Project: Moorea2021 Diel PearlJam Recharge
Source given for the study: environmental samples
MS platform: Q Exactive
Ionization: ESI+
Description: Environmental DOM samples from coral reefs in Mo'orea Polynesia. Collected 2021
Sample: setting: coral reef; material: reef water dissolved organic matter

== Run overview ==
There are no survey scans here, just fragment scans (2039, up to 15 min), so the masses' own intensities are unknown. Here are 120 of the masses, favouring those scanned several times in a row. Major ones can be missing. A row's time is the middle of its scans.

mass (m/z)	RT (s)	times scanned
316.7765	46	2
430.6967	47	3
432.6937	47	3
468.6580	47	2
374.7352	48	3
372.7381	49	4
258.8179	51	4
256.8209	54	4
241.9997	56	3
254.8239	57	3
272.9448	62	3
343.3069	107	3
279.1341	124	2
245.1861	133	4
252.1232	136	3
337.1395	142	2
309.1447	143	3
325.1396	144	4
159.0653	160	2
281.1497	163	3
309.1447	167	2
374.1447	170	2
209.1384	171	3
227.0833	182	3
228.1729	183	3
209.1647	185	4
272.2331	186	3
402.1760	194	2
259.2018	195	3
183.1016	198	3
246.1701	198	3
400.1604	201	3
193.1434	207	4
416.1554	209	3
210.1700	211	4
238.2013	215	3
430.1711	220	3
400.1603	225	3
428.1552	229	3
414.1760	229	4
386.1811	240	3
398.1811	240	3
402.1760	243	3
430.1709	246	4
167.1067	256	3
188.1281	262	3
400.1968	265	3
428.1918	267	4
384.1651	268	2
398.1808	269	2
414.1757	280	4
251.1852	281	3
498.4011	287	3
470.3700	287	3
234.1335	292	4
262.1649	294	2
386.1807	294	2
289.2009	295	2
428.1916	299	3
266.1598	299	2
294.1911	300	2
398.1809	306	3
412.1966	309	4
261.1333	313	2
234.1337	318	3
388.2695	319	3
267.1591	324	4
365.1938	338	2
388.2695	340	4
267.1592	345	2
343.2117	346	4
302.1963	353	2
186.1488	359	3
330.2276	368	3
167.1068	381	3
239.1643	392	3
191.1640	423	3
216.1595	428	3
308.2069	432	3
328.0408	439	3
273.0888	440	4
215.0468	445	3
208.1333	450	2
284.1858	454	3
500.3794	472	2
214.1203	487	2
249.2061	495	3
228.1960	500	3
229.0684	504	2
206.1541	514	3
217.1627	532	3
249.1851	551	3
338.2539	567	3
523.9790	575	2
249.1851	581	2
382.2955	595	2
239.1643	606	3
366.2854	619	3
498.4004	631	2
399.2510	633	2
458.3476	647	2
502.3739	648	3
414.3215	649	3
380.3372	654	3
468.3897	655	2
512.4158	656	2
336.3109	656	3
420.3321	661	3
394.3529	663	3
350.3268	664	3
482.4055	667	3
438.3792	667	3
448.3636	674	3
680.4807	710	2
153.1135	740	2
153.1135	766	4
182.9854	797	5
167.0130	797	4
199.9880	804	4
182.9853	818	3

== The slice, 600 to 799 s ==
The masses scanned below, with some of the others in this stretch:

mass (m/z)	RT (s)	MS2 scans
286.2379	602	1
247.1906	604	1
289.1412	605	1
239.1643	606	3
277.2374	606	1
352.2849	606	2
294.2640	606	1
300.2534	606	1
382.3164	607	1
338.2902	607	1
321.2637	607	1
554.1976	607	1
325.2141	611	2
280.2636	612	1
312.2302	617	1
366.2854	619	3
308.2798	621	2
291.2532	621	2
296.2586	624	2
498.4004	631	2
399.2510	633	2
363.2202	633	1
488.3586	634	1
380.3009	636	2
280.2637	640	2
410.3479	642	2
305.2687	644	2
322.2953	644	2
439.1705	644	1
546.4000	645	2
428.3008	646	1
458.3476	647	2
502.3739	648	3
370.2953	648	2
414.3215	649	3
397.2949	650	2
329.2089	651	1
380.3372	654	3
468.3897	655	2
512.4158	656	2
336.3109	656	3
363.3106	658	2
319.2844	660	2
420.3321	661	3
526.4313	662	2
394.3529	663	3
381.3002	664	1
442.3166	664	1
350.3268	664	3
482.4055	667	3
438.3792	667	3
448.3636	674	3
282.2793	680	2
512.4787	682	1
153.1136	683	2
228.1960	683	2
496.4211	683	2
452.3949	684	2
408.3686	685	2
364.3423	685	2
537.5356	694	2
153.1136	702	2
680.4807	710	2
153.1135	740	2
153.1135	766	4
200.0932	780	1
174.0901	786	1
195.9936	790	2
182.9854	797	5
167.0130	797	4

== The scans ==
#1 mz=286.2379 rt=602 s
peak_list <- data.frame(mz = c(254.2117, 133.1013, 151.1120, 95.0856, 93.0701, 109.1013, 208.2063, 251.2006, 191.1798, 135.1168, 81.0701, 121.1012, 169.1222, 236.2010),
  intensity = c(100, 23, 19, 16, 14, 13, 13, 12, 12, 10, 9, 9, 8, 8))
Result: The ion is C16H32NO3+.
Peak formulas, by exact mass: 254.2117 C15H28NO2+ (loss of CH4O); 251.2006 C16H27O2+ (loss of H2O + NH3); 236.2010 C15H26NO+; 208.2063 C14H26N+ (loss of C2H6O3); 191.1798 C14H23+; 169.1222 C10H17O2+; 151.1120 C10H15O+; 135.1168 C10H15+; 133.1013 C10H13+; 121.1012 C9H13+; 109.1013 C8H13+; 95.0856 C7H11+; 93.0701 C7H9+; 81.0701 C6H9+

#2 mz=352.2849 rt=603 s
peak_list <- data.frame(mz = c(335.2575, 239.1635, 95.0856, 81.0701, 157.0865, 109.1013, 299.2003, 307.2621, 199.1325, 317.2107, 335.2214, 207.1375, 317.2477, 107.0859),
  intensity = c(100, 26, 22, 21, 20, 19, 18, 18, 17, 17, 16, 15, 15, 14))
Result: The ion is C21H38NO3+.
Peak formulas, by exact mass: 335.2575 C21H35O3+ (loss of NH3); 317.2477 C21H33O2+ (loss of H2O + NH3); 239.1635 C14H23O3+; 207.1375 C13H19O2+; 199.1325 C11H19O3+; 157.0865 C8H13O3+; 109.1013 C8H13+; 107.0859 C8H11+; 95.0856 C7H11+; 81.0701 C6H9+

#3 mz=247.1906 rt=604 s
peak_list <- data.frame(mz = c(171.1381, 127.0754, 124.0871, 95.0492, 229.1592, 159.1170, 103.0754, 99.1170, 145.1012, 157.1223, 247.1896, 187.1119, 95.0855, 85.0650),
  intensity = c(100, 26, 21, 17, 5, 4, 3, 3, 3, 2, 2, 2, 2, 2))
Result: Ion C13H27O4+, likely [M+H]+ of C13H26O4; structure open.
Peak formulas, by exact mass: 247.1896 C13H27O4+ (precursor); 171.1381 C10H19O2+ (loss of C3H8O2); 127.0754 C7H11O2+; 95.0492 C6H7O+

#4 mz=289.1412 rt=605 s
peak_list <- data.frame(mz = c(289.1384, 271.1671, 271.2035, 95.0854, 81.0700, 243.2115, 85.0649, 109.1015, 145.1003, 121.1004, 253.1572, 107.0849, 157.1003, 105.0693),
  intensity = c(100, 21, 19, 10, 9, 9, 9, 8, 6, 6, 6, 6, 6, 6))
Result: Fragments with one fitting formula: 109.1015 C8H13+, 95.0854 C7H11+, 85.0649 C5H9O+, 81.0700 C6H9+.

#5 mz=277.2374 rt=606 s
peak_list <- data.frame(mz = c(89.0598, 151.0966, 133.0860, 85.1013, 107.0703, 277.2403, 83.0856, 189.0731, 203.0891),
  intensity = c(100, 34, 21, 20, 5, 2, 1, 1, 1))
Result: The ion is C15H33O4+. Class: Organooxygen compounds.
Peak formulas, by exact mass: 277.2403 C15H33O4+ (precursor); 151.0966 C6H15O4+; 107.0703 C4H11O3+; 85.1013 C6H13+

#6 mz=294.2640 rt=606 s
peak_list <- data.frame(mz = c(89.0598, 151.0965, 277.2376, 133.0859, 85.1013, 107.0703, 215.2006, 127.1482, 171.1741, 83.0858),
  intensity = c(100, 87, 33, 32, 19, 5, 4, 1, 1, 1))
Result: Ion C15H36NO4+, likely [M+NH4]+ of C15H32O4; structure open. Class: Organooxygen compounds.
Candidates for C15H32O4 [M+NH4]+, with the chance of each: 2-[2-(2-nonoxyethoxy)ethoxy]ethanol, CCCCCCCCCOCCOCCOCCO: 45%; 2-[2-[2-(7-methyloctoxy)ethoxy]ethoxy]ethanol, CC(C)CCCCCCOCCOCCOCCO: 4%; something else: 51%
Peak formulas, by exact mass: 277.2376 C15H33O4+ (loss of NH3); 151.0965 C6H15O4+; 107.0703 C4H11O3+; 85.1013 C6H13+

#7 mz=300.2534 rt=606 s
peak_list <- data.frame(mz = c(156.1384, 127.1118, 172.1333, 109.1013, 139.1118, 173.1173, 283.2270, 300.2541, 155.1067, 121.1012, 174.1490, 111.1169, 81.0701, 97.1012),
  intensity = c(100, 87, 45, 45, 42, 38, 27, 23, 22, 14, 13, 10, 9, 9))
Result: The ion is C17H34NO3+.
Peak formulas, by exact mass: 300.2541 C17H34NO3+ (precursor); 283.2270 C17H31O3+ (loss of NH3); 174.1490 C9H20NO2+; 173.1173 C9H17O3+; 172.1333 C9H18NO2+; 156.1384 C9H18NO+; 155.1067 C9H15O2+; 139.1118 C9H15O+; 127.1118 C8H15O+; 121.1012 C9H13+; 111.1169 C8H15+; 109.1013 C8H13+; 97.1012 C7H13+; 81.0701 C6H9+

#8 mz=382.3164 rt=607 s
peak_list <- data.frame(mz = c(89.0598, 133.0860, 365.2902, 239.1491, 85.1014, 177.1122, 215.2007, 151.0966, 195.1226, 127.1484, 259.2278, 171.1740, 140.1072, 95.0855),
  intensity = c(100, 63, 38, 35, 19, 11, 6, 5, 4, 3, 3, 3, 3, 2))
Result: Ion C19H44NO6+, likely [M+NH4]+ of C19H40O6; structure open. Class: Organooxygen compounds.
Peak formulas, by exact mass: 365.2902 C19H41O6+ (loss of NH3); 239.1491 C10H23O6+; 177.1122 C8H17O4+; 151.0966 C6H15O4+; 133.0860 C6H13O3+; 89.0598 C4H9O2+; 85.1014 C6H13+

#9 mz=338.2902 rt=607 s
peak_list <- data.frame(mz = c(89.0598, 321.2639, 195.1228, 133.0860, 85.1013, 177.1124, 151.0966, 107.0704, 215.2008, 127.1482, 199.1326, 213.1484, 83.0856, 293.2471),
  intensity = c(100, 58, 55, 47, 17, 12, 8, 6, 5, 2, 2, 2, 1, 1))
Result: Ion C17H40NO5+, likely [M+NH4]+ of C17H36O5; structure open. Class: Organooxygen compounds.
Candidates for C17H36O5 [M+NH4]+, with the chance of each: 2-[2-[2-(2-nonoxyethoxy)ethoxy]ethoxy]ethanol, CCCCCCCCCOCCOCCOCCOCCO: 34%; 2-[2-[2-[2-(7-methyloctoxy)ethoxy]ethoxy]ethoxy]ethanol, CC(C)CCCCCCOCCOCCOCCOCCO: 6%; something else: 60%
Peak formulas, by exact mass: 321.2639 C17H37O5+ (loss of NH3); 195.1228 C8H19O5+; 151.0966 C6H15O4+; 107.0704 C4H11O3+; 85.1013 C6H13+

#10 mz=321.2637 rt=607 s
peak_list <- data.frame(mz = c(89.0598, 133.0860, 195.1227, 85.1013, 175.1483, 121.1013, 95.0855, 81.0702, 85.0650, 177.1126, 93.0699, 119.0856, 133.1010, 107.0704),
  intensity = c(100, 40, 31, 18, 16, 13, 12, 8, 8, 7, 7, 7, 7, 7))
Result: Comes out with scan 9, and together they fit one molecule, C17H36O5, as [M+NH4]+ there and [M+H]+ here. Tentatively 2-[2-[2-(2-nonoxyethoxy)ethoxy]ethoxy]ethanol, CCCCCCCCCOCCOCCOCCOCCO or a related isomer (C17H36O5, [M+H]+). Class: Organooxygen compounds.
Candidates for C17H36O5 [M+H]+, with the chance of each: 2-[2-[2-(2-nonoxyethoxy)ethoxy]ethoxy]ethanol, CCCCCCCCCOCCOCCOCCOCCO: 20%; something else: 80%
Peak formulas, by exact mass: 195.1227 C8H19O5+; 175.1483 C13H19+; 133.1010 C10H13+; 121.1013 C9H13+; 119.0856 C9H11+; 107.0704 C4H11O3+; 95.0855 C7H11+; 93.0699 C7H9+; 85.1013 C6H13+; 85.0650 C5H9O+; 81.0702 C6H9+

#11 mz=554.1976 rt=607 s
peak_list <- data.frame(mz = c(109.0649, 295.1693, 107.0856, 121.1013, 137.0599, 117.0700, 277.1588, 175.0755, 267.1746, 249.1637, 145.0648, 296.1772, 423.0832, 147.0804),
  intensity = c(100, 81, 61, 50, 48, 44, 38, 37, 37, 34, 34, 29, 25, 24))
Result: Fragments with one fitting formula: 137.0599 C8H9O2+, 121.1013 C9H13+, 117.0700 C9H9+, 109.0649 C7H9O+, 107.0856 C8H11+. Tentative formulas, best first: C20H38NNaO13P+, score 0.10.

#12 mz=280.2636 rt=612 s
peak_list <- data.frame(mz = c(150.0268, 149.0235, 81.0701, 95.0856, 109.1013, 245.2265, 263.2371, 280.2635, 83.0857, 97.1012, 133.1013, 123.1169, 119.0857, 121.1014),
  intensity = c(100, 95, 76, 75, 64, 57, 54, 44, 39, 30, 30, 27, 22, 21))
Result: The ion is C18H34NO+. Class: Fatty Acyls.
Peak formulas, by exact mass: 280.2635 C18H34NO+ (precursor); 263.2371 C18H31O+ (loss of NH3); 245.2265 C18H29+ (loss of H2O + NH3); 133.1013 C10H13+; 123.1169 C9H15+; 121.1014 C9H13+; 119.0857 C9H11+; 109.1013 C8H13+; 97.1012 C7H13+; 95.0856 C7H11+; 83.0857 C6H11+; 81.0701 C6H9+

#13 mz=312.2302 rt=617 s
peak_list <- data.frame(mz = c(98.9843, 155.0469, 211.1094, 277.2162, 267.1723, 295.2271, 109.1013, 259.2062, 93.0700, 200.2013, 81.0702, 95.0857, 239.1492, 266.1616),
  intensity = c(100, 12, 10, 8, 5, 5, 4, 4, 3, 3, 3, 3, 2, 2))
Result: Best ion formula, uncertain: C14H35NO4P+. Class: Organic phosphoric acids and derivatives.
Candidates for C14H31O4P [M+NH4]+, with the chance of each: dibutyl hexyl phosphate, CCCCCCOP(=O)(OCCCC)OCCCC: 11%; butyl ethyl octyl phosphate, CCCCCCCCOP(=O)(OCC)OCCCC: 4%; something else: 85%
Peak formulas, by exact mass: 267.1723 C12H28O4P+ (loss of C2H7N); 211.1094 C8H20O4P+; 155.0469 C4H12O4P+; 98.9843 H4O4P+

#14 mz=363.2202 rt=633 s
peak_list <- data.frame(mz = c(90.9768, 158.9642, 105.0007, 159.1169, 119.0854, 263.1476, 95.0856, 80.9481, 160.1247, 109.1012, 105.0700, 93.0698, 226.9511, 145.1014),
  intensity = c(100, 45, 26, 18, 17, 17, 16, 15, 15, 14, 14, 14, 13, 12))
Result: Ion C18H35O5S+, likely [M+H]+ of C18H34O5S; structure open. This scan alone may not settle the call.
Peak formulas, by exact mass: 263.1476 C16H23OS+; 160.1247 C12H16+•; 159.1169 C12H15+; 145.1014 C11H13+; 119.0854 C9H11+; 109.1012 C8H13+; 105.0700 C8H9+; 105.0007 C3H5O2S+; 95.0856 C7H11+; 93.0698 C7H9+

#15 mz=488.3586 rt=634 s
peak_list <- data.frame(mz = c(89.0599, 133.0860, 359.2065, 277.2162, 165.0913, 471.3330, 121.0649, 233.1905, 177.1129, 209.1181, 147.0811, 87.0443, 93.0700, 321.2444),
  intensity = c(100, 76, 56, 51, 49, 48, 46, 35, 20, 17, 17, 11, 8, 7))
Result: [M+NH4]+ of C26H46O7, probably CC(C)(C)CC(C)(C)c1ccc(OCCOCCOCCOCCOCCOCCO)cc1. Class: Benzene and substituted derivatives.
Candidates for C26H46O7 [M+NH4]+, with the chance of each: CC(C)(C)CC(C)(C)c1ccc(OCCOCCOCCOCCOCCOCCO)cc1: 77%; something else: 23%
Peak formulas, by exact mass: 471.3330 C26H47O7+ (loss of NH3); 359.2065 C18H31O7+ from *c1ccc(OCCOCCOCCOCCOCCOCCO)cc1; 233.1905 C16H25O+ from *CCOc1ccc(C(C)(C)CC(C)(C)C)cc1; 209.1181 C12H17O3+; 165.0913 C10H13O2+; 147.0811 C10H11O+; 121.0649 C8H9O+; 93.0700 C7H9+; 87.0443 C4H7O2+

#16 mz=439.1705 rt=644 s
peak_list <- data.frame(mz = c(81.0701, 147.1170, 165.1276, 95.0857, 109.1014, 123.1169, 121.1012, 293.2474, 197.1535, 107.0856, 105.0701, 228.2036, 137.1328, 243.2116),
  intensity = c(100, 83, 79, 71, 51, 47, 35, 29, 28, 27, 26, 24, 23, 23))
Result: Fragments with one fitting formula: 165.1276 C11H17O+, 147.1170 C11H15+, 137.1328 C10H17+, 123.1169 C9H15+, 121.1012 C9H13+, 109.1014 C8H13+, 107.0856 C8H11+, 105.0701 C8H9+, 95.0857 C7H11+, 81.0701 C6H9+.

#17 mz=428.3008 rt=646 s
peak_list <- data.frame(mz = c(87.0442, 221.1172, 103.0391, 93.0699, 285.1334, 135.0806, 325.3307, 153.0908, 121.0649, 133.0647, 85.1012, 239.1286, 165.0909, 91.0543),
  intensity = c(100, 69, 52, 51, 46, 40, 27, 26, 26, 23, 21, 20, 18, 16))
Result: Tentatively 2-[2-[2-[2-(4-nonylphenoxy)ethoxy]ethoxy]ethoxy]acetic acid, CCCCCCCCCc1ccc(OCCOCCOCCOCC(=O)O)cc1 or a related isomer (C23H38O6, [M+NH4]+).
Candidates for C23H38O6 [M+NH4]+, with the chance of each: 2-[2-[2-[2-(4-nonylphenoxy)ethoxy]ethoxy]ethoxy]acetic acid, CCCCCCCCCc1ccc(OCCOCCOCCOCC(=O)O)cc1: 13%; CCC(C)CCC(CC)c1ccc(OCCOCCOCCOCC(=O)O)cc1: 4%; something else: 83%
Peak formulas, by exact mass: 285.1334 C14H21O6+; 239.1286 C13H19O4+; 221.1172 C13H17O3+; 165.0909 C10H13O2+; 153.0908 C9H13O2+; 135.0806 C9H11O+; 133.0647 C9H9O+; 121.0649 C8H9O+; 103.0391 C4H7O3+; 93.0699 C7H9+; 91.0543 C7H7+; 87.0442 C4H7O2+; 85.1012 C6H13+

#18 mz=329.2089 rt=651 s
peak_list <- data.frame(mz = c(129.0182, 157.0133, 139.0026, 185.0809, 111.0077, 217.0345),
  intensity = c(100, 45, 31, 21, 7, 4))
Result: The ion is C19H30NaO3+. This ion alone may not settle the call. Some main peaks are unassigned, so the spectrum may be mixed.

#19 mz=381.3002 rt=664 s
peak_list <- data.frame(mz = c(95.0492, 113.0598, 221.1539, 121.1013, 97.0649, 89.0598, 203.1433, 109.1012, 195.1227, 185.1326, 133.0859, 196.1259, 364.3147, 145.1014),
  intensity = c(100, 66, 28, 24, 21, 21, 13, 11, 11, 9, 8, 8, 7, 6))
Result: Best ion formula, uncertain: C23H41O4+.
Peak formulas, by exact mass: 221.1539 C14H21O2+; 203.1433 C14H19O+; 185.1326 C14H17+; 145.1014 C11H13+; 121.1013 C9H13+; 113.0598 C6H9O2+; 109.1012 C8H13+; 97.0649 C6H9O+; 95.0492 C6H7O+

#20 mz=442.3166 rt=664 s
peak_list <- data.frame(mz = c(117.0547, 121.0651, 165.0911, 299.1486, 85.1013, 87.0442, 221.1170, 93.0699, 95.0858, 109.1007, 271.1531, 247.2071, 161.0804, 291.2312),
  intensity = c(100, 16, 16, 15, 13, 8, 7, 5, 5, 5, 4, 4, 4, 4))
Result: Tentatively CCCCCCCCCc1ccc(OCCOCCOCCOCC(=O)OC)cc1 or a related isomer (C24H40O6, [M+NH4]+).
Candidates for C24H40O6 [M+NH4]+, with the chance of each: CCCCCCCCCc1ccc(OCCOCCOCCOCC(=O)OC)cc1: 17%; something else: 83%
Peak formulas, by exact mass: 299.1486 C15H23O6+; 221.1170 C13H17O3+; 165.0911 C10H13O2+; 121.0651 C8H9O+; 117.0547 C5H9O3+; 109.1007 C8H13+; 95.0858 C7H11+; 93.0699 C7H9+; 87.0442 C4H7O2+; 85.1013 C6H13+

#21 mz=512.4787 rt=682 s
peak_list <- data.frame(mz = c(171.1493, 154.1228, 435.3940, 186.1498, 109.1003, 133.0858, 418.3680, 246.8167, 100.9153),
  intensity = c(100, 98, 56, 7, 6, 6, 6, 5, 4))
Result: Tentative formulas, best first: C30H62N3O3+, score 0.78. Top candidate: [M+H]+ of C30H61N3O3. Under C30H62N3O3+: assigned product ions: 435.3940 C27H51N2O2+, 186.1498 C10H20NO2+, 171.1493 C9H19N2O+, 154.1228 C9H16NO+, 109.1003 C8H13+.

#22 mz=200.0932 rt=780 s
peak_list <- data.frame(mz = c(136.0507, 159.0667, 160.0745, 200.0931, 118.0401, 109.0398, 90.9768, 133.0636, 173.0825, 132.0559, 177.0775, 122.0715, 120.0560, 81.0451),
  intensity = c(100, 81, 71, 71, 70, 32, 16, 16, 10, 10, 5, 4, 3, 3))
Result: The ion is C10H10N5+.
Peak formulas, by exact mass: 200.0931 C10H10N5+ (precursor); 173.0825 C9H9N4+ (loss of HCN); 160.0745 C8H8N4+•; 159.0667 C8H7N4+ (loss of C2H3N); 133.0636 C7H7N3+•; 132.0559 C7H6N3+ (loss of C3H4N2); 122.0715 C6H8N3+ (loss of C4H2N2); 118.0401 C6H4N3+ (loss of C4H6N2)

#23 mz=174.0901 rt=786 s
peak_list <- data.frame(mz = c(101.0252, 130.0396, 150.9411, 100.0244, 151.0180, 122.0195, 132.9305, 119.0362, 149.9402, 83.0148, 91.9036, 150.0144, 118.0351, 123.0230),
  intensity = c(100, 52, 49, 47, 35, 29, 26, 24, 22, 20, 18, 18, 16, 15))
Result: Fragments with one fitting formula: 130.0396 C7H4N3+.

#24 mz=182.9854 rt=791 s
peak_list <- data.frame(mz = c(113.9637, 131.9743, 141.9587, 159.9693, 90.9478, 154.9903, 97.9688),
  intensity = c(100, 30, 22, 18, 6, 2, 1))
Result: Likely inorganic or metal-containing ion.

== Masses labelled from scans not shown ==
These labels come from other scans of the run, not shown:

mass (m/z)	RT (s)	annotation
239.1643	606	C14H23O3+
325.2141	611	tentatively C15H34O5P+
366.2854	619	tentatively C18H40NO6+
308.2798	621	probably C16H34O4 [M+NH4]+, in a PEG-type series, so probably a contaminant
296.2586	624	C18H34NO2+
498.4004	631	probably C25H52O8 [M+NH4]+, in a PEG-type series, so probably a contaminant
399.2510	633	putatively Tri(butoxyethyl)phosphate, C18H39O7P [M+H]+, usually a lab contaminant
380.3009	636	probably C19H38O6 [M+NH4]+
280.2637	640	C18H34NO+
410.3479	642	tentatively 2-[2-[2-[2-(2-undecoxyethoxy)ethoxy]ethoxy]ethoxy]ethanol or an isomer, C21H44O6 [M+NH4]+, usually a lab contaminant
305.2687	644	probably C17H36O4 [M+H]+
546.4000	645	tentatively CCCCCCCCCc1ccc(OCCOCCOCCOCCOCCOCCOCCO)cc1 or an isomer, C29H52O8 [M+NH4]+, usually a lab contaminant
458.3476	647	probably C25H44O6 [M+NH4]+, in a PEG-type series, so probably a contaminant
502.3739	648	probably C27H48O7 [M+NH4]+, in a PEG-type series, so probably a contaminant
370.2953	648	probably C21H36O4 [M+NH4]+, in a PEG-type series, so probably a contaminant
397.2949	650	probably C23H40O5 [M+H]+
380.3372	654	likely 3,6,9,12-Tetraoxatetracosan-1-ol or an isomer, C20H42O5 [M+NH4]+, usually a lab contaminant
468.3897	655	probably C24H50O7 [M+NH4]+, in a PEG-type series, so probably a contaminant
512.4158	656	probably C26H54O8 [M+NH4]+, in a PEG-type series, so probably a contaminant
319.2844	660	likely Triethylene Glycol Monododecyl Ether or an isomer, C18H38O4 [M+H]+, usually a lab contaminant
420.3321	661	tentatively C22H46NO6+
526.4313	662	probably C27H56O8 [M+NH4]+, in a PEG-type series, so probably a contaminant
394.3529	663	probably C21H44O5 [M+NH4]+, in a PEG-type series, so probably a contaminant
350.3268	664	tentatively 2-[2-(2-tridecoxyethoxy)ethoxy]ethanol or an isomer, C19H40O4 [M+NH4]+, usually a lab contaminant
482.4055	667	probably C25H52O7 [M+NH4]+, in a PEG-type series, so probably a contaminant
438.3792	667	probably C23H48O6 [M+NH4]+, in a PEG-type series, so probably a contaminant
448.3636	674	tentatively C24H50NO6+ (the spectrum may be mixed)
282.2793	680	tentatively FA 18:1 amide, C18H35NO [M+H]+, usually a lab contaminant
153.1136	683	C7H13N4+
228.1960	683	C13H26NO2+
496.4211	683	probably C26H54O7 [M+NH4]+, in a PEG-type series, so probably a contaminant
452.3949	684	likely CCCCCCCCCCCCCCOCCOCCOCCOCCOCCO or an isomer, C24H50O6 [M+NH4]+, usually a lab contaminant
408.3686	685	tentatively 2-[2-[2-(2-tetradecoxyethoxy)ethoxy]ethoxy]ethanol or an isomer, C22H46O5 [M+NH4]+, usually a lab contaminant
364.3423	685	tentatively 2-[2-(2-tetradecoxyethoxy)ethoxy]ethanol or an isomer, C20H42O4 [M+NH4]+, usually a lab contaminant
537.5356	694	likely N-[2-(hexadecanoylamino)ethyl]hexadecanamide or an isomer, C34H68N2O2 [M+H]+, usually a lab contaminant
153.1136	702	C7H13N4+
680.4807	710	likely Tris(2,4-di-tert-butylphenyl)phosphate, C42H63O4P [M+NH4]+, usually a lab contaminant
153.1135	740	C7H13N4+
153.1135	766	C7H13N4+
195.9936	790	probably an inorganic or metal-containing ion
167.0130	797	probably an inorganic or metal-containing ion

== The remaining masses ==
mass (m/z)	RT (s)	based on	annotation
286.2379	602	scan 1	C16H32NO3+
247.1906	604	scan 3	probably C13H26O4 [M+H]+
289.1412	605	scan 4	no label
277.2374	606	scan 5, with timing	probably [M+H]+ of the molecule that gives 294.2640 (C15H32O4)
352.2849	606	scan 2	C21H38NO3+
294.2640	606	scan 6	probably C15H32O4 [M+NH4]+
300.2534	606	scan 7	C17H34NO3+
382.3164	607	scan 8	probably C19H40O6 [M+NH4]+
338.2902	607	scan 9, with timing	probably [M+NH4]+ of the molecule that gives 321.2637 (C17H36O5), usually a lab contaminant
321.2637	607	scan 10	tentatively 2-[2-[2-(2-nonoxyethoxy)ethoxy]ethoxy]ethanol or an isomer, C17H36O5 [M+H]+, usually a lab contaminant
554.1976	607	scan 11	no label
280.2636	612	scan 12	C18H34NO+
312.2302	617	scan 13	tentatively C14H35NO4P+
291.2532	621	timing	probably [M+H]+ of the molecule that gives 308.2798 (C16H34O4), in a PEG-type series, so probably a contaminant
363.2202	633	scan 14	probably C18H34O5S [M+H]+
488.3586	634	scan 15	likely CC(C)(C)CC(C)(C)c1ccc(OCCOCCOCCOCCOCCOCCO)cc1, C26H46O7 [M+NH4]+, usually a lab contaminant
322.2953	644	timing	probably [M+NH4]+ of the molecule that gives 305.2687 (C17H36O4)
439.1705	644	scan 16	no label
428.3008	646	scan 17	tentatively 2-[2-[2-[2-(4-nonylphenoxy)ethoxy]ethoxy]ethoxy]acetic acid or an isomer, C23H38O6 [M+NH4]+, usually a lab contaminant
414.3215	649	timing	probably [M+NH4]+ of the molecule that gives 397.2949 (C23H40O5)
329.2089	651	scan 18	probably C19H30NaO3+ (the spectrum may be mixed)
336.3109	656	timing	probably [M+NH4]+ of the molecule that gives 319.2844 (likely Triethylene Glycol Monododecyl Ether or an isomer), usually a lab contaminant
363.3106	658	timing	probably [M+H]+ of the molecule that gives 380.3372 (likely 3,6,9,12-Tetraoxatetracosan-1-ol or an isomer), usually a lab contaminant
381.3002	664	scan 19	tentatively C23H41O4+
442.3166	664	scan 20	tentatively CCCCCCCCCc1ccc(OCCOCCOCCOCC(=O)OC)cc1 or an isomer, C24H40O6 [M+NH4]+, usually a lab contaminant
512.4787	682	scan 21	no label
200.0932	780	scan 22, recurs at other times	C10H10N5+ (perhaps background, or a peak's tail)
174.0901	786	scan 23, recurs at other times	no label (perhaps background, or a peak's tail)
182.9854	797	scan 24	probably an inorganic or metal-containing ion

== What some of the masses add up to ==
- At 606 s, 2 masses probably come from one molecule, C15H32O4: 294.2640 [M+NH4]+ and 277.2374 [M+H]+.
- At 607 s, 2 masses probably come from one molecule, tentatively 2-[2-[2-(2-nonoxyethoxy)ethoxy]ethoxy]ethanol or an isomer (C17H36O5), usually a lab contaminant: 321.2637 [M+H]+ and 338.2902 [M+NH4]+.
- At 621 s, 2 masses probably come from one molecule, C16H34O4, in a PEG-type series, so probably a contaminant: 308.2798 [M+NH4]+ and 291.2532 [M+H]+.
- At 644 s, 2 masses probably come from one molecule, C17H36O4: 305.2687 [M+H]+ and 322.2953 [M+NH4]+.
- At 650 s, 2 masses probably come from one molecule, C23H40O5: 397.2949 [M+H]+ and 414.3215 [M+NH4]+.
- At 654 s, 2 masses probably come from one molecule, likely 3,6,9,12-Tetraoxatetracosan-1-ol or an isomer (C20H42O5), usually a lab contaminant: 380.3372 [M+NH4]+ and 363.3106 [M+H]+.
- At 660 s, 2 masses probably come from one molecule, likely Triethylene Glycol Monododecyl Ether or an isomer (C18H38O4), usually a lab contaminant: 319.2844 [M+H]+ and 336.3109 [M+NH4]+.